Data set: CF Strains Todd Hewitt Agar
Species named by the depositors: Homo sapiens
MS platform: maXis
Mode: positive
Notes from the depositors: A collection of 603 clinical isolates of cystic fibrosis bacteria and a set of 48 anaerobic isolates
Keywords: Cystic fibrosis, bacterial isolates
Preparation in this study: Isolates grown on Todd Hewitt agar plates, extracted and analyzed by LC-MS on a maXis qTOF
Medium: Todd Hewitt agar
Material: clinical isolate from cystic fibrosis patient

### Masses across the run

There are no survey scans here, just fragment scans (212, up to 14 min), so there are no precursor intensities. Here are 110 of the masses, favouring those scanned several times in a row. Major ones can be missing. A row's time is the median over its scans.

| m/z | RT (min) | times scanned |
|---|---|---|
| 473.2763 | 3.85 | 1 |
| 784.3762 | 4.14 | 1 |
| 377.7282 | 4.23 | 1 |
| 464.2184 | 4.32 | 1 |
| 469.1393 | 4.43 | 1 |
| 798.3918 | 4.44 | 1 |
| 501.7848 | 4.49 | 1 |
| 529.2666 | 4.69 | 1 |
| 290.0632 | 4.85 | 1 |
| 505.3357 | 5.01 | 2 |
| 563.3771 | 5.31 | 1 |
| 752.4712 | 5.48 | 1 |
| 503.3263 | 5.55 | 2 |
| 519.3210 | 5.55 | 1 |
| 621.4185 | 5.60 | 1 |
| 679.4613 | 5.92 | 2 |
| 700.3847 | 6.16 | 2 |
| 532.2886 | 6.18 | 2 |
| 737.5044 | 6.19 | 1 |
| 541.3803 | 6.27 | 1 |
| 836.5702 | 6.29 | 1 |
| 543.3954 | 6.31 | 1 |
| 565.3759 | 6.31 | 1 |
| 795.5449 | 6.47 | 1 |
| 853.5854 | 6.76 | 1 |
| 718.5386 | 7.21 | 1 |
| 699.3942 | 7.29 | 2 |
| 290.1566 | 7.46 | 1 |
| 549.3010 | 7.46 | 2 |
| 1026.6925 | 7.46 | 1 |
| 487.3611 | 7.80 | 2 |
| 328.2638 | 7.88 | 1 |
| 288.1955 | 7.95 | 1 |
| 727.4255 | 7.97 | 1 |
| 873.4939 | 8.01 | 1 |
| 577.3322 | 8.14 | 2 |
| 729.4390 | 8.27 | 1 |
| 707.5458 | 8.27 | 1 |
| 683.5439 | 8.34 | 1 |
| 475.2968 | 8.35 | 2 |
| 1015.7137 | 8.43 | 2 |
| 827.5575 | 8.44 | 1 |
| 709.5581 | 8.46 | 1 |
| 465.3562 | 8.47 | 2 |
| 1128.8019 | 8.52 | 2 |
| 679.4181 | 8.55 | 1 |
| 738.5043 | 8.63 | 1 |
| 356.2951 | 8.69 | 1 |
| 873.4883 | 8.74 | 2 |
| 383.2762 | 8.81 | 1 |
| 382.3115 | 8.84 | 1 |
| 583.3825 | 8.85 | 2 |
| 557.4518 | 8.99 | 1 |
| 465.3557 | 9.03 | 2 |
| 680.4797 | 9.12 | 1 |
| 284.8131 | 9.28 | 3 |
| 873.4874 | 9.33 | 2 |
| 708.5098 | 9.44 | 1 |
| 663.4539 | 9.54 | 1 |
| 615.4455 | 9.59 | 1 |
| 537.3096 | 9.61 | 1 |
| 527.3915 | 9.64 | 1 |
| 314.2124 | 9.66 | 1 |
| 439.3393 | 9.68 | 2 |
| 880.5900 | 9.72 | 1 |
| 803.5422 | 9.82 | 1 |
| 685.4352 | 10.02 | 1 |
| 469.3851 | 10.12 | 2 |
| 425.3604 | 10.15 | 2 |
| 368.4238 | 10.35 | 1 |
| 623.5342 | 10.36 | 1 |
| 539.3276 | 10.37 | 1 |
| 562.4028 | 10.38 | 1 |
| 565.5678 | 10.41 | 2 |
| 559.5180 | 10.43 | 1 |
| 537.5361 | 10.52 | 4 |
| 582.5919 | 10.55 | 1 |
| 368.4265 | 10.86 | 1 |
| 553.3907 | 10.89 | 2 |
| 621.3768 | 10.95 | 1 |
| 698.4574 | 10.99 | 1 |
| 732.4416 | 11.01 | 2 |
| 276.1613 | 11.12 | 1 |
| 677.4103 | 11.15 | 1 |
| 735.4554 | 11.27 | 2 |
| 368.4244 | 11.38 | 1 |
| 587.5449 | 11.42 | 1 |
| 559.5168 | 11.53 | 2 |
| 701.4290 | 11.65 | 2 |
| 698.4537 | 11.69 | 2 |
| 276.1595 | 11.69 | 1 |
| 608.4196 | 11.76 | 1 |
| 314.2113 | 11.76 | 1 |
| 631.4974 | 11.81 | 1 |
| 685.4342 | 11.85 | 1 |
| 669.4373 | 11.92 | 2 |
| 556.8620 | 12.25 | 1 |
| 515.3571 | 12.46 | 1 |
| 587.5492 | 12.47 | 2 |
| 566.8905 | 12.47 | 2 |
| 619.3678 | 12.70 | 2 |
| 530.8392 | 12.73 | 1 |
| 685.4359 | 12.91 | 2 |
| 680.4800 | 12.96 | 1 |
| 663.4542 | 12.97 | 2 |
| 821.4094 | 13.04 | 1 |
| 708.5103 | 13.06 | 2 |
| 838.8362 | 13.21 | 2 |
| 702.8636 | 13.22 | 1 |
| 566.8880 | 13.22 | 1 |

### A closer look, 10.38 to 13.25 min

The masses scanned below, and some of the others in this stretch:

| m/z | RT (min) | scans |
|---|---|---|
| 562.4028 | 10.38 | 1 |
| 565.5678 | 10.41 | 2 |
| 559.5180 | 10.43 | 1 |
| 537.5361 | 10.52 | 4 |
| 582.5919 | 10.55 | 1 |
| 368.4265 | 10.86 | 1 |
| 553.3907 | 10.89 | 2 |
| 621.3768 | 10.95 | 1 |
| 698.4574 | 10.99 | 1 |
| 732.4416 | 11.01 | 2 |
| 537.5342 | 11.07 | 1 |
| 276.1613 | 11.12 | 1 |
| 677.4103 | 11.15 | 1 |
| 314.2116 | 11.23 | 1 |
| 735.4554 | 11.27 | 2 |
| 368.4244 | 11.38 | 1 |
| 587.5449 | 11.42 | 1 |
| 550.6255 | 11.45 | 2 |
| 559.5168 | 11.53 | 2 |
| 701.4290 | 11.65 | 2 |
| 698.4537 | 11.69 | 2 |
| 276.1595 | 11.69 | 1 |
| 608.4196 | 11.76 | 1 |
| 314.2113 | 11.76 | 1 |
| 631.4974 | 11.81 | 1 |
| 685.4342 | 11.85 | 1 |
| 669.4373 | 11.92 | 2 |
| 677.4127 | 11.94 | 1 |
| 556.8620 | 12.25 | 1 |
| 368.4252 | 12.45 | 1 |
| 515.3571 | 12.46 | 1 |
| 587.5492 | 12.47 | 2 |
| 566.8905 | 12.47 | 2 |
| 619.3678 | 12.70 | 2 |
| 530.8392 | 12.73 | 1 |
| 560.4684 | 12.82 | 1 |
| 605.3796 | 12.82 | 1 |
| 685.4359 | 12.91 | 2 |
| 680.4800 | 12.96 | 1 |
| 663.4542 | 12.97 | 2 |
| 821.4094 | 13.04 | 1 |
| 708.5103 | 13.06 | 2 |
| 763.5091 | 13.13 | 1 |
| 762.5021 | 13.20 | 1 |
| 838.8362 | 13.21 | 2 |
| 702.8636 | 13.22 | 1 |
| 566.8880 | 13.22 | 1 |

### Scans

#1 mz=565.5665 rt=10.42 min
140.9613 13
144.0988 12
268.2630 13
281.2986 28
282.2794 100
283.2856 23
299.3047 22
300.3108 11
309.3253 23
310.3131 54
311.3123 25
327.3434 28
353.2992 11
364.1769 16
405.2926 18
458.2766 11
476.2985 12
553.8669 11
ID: Best ion formula, uncertain: C36H73N2O2+.

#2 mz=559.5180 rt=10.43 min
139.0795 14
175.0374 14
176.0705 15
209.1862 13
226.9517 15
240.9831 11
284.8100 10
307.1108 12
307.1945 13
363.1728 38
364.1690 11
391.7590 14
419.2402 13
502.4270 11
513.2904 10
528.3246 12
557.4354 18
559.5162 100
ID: Best ion formula, uncertain: C34H68N2NaO2+. Another ion of the same compound would help confirm this.

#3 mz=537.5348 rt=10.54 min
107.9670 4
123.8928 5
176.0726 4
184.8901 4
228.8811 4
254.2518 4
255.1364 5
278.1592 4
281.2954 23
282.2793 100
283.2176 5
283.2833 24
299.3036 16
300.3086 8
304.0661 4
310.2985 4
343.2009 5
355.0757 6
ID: Best ion formula, uncertain: C34H69N2O2+. This scan alone may not settle the call. Estimated probability 0.79.
Peak formulas, by exact mass:
  299.3036 C18H39N2O+
  282.2793 C18H36NO+
  281.2954 C18H37N2+
Chance of each structure for C34H68N2O2 [M+H]+:
  N-[2-(hexadecanoylamino)ethyl]hexadecanamide, CCCCCCCCCCCCCCCC(=O)NCCNC(=O)CCCCCCCCCCCCCCC 0.15
  2-hexyl-N-[2-(2-hexyldecanoylamino)ethyl]decanamide, CCCCCCCCC(CCCCCC)C(=O)NCCNC(=O)C(CCCCCC)CCCCCCCC 0.03
  not listed 0.82

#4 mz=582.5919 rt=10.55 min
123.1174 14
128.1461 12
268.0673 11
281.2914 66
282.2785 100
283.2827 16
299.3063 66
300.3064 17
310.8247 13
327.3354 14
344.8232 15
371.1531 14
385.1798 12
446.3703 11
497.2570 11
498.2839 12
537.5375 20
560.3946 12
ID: The ion is C36H76N3O2+. Another ion of the same compound would help confirm this. Some main peaks are unassigned, so the spectrum may be mixed.

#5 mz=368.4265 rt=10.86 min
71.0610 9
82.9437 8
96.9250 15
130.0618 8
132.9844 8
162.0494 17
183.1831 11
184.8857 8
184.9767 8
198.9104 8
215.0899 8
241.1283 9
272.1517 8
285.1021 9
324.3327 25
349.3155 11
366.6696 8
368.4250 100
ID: Best ion formula, uncertain: C25H54N+. This scan alone may not settle the call.

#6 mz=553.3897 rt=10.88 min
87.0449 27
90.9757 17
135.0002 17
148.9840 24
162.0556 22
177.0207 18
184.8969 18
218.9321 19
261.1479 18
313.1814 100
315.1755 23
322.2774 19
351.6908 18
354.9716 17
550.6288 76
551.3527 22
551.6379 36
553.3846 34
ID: Best ion formula, uncertain: C33H54NaO5+. This scan alone may not settle the call. Some main peaks are unassigned, so the spectrum may be mixed.

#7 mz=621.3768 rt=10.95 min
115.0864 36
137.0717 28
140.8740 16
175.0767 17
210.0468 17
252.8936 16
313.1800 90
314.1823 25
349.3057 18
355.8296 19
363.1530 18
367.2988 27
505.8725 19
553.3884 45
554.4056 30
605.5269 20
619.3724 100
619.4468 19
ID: Small ions: 115.0864 C5H11N2O+.

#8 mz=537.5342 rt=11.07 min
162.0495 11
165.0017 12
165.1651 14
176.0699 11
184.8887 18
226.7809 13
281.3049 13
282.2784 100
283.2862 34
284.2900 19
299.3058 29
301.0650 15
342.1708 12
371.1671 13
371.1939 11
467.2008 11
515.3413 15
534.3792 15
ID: Best ion formula, uncertain: C34H69N2O2+.

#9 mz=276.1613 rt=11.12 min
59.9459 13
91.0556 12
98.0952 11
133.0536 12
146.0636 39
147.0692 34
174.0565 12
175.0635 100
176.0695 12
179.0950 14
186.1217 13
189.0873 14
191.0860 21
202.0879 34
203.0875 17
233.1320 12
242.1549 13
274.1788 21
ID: Best ion formula, uncertain: C16H22NO3+. This scan alone may not settle the call.

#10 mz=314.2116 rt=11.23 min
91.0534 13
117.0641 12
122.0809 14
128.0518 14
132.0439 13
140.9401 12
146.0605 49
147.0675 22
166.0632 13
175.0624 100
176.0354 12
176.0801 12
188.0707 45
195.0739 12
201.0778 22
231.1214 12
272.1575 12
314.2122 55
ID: C20H28NO2+; most likely C20H27NO2 as [M+H]+. No structure assigned. Estimated probability 0.79.
Peak formulas, by exact mass:
  314.2122 C20H28NO2+ precursor
  188.0707 C11H10NO2+
  166.0632 C12H8N+
  146.0605 C9H8NO+
  132.0439 C8H6NO+
  91.0534 C7H7+
Chance of each structure for C20H27NO2 [M+H]+:
  1-hydroxy-2-[(Z)-undec-4-enyl]quinolin-4-one, CCCCCCC=CCCCc1cc(=O)c2ccccc2n1O 0.11
  1-methoxy-3-methyl-2-[(E)-non-2-enyl]quinolin-4-one, CCCCCCC=CCc1c(C)c(=O)c2ccccc2n1OC 0.03
  not listed 0.86

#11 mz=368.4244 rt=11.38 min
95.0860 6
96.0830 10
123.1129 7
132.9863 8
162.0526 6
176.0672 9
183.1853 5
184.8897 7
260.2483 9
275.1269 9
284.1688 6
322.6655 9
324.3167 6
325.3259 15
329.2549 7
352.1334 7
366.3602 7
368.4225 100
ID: Best ion formula, uncertain: C25H54N+. This scan alone may not settle the call.

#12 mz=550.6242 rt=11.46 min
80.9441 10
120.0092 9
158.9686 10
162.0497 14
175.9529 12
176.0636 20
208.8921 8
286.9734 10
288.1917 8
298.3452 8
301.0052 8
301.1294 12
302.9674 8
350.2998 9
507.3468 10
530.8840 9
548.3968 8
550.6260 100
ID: Best ion formula, uncertain: C38H80N+. This scan alone may not settle the call.

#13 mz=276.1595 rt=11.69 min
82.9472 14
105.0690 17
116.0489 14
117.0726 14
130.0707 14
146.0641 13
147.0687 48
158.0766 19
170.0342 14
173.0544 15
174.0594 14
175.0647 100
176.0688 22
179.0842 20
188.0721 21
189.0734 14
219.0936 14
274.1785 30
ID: C16H22NO3+; most likely C16H21NO3 as [M+H]+. No structure assigned. Some main peaks are unassigned, so the spectrum may be mixed.

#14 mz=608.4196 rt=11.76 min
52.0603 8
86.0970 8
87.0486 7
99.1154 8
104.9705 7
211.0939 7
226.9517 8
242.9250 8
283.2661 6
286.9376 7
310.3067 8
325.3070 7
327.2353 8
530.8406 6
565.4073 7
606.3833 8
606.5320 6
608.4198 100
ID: Best ion formula, uncertain: C38H55N3NaO2+. Another ion of the same compound would help confirm this.

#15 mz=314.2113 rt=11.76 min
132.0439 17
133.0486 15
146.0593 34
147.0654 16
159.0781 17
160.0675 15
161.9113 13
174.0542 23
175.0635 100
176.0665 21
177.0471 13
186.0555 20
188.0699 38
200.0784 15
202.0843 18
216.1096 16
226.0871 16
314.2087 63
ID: C20H28NO2+; most likely C20H27NO2 as [M+H]+. No structure assigned. Estimated probability 0.83. Class: Quinolines and derivatives.
Peak formulas, by exact mass:
  314.2087 C20H28NO2+ precursor
  202.0843 C12H12NO2+
  188.0699 C11H10NO2+
  186.0555 C11H8NO2+
  174.0542 C10H8NO2+
  146.0593 C9H8NO+
  132.0439 C8H6NO+

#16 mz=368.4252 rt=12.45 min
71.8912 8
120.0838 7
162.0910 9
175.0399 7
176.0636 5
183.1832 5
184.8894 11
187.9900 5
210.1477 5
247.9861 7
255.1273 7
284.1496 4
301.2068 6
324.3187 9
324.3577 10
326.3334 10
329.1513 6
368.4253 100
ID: Best ion formula, uncertain: C25H54N+. This scan alone may not settle the call.

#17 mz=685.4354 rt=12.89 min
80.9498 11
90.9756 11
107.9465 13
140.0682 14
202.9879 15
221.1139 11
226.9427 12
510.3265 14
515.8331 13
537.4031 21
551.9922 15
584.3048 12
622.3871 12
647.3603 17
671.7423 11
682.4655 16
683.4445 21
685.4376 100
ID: The ion is C42H63NaO4P+. Another ion of the same compound would help confirm this.

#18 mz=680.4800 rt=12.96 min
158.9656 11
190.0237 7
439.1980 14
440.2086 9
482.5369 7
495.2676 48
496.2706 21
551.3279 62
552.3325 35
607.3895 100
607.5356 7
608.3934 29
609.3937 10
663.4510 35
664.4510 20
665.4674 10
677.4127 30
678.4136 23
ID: Best ion formula, uncertain: C42H67NO4P+. Estimated probability 0.86.
Peak formulas, by exact mass:
  664.4510 C41H63NO4P+
  663.4510 C42H64O4P+
  607.3895 C38H56O4P+
  551.3279 C34H48O4P+
  495.2676 C30H40O4P+

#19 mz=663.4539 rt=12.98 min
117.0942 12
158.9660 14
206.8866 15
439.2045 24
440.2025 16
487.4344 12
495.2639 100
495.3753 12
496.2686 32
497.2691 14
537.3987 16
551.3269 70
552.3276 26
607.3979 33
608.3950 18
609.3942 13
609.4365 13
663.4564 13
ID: Tentatively Tris(2,4-di-tert-butylphenyl)phosphate, CC(C)(C)c1ccc(OP(=O)(Oc2ccc(C(C)(C)C)cc2C(C)(C)C)Oc2ccc(C(C)(C)C)cc2C(C)(C)C)c(C(C)(C)C)c1 or a related isomer (C42H63O4P, [M+H]+).

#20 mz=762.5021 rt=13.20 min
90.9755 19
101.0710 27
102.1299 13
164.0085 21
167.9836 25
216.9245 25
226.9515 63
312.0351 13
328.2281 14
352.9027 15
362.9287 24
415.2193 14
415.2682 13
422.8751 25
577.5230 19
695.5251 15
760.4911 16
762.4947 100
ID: Small ions: 101.0710 C4H9N2O+.

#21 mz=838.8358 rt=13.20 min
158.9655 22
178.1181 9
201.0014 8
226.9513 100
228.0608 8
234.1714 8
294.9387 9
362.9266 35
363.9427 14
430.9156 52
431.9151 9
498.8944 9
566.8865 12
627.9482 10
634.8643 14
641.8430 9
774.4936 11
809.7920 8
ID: Likely salt cluster ion. This scan alone may not settle the call. Estimated probability 0.70.

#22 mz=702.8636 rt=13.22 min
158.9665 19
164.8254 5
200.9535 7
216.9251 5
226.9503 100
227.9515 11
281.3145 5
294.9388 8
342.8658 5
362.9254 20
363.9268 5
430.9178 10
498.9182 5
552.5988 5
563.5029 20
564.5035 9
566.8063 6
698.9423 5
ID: Likely salt cluster ion. This scan alone may not settle the call. Estimated probability 0.76.

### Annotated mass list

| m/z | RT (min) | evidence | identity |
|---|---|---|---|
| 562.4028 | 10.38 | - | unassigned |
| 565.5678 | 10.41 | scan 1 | tentatively C36H73N2O2+ |
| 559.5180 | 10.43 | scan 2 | tentatively C34H68N2NaO2+ |
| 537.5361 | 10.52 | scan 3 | tentatively C34H69N2O2+ |
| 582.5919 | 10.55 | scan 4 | probably C36H76N3O2+ (the spectrum may be mixed) |
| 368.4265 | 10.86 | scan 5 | tentatively C25H54N+ |
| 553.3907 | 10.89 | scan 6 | tentatively C33H54NaO5+ (the spectrum may be mixed) |
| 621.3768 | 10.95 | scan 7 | unassigned |
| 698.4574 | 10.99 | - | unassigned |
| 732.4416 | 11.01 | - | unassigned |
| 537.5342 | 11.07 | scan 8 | tentatively C34H69N2O2+ |
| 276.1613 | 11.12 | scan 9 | tentatively C16H22NO3+ |
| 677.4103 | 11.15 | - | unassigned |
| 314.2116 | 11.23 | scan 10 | probably C20H27NO2 [M+H]+ |
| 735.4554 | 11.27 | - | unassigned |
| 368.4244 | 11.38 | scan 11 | tentatively C25H54N+ |
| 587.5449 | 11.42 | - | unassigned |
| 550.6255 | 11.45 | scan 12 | tentatively C38H80N+ |
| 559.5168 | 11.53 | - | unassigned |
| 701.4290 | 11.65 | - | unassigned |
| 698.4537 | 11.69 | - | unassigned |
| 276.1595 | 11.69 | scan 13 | probably C16H21NO3 [M+H]+ (the spectrum may be mixed) |
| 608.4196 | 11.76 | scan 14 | tentatively C38H55N3NaO2+ |
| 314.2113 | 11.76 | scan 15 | probably C20H27NO2 [M+H]+ |
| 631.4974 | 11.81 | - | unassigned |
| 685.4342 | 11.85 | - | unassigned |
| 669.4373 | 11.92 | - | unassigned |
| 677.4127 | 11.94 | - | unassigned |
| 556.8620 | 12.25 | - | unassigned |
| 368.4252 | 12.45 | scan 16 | tentatively C25H54N+ |
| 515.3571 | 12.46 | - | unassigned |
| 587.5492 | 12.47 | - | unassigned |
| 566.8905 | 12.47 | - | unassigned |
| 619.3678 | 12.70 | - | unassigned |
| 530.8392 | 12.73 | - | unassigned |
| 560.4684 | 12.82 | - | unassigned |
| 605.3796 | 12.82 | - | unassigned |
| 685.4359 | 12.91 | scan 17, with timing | probably [M+Na]+ of the molecule that gives 663.4542 (tentatively Tris(2,4-di-tert-butylphenyl)phosphate or an isomer), usually a lab contaminant |
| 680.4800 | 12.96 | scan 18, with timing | probably [M+NH4]+ of the molecule that gives 663.4542 (tentatively Tris(2,4-di-tert-butylphenyl)phosphate or an isomer), usually a lab contaminant |
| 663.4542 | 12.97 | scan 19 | tentatively Tris(2,4-di-tert-butylphenyl)phosphate or an isomer, C42H63O4P [M+H]+, usually a lab contaminant |
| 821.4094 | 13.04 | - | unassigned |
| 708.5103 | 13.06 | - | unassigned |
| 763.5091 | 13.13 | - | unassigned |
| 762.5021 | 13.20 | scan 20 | unassigned |
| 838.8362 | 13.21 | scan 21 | probably a salt cluster ion |
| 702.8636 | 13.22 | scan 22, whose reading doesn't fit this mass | unassigned |
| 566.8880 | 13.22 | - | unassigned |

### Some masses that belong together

- At 12.97 min, 3 masses probably come from one molecule, tentatively Tris(2,4-di-tert-butylphenyl)phosphate or an isomer (C42H63O4P), usually a lab contaminant: 663.4542 [M+H]+, 685.4359 [M+Na]+ and 680.4800 [M+NH4]+.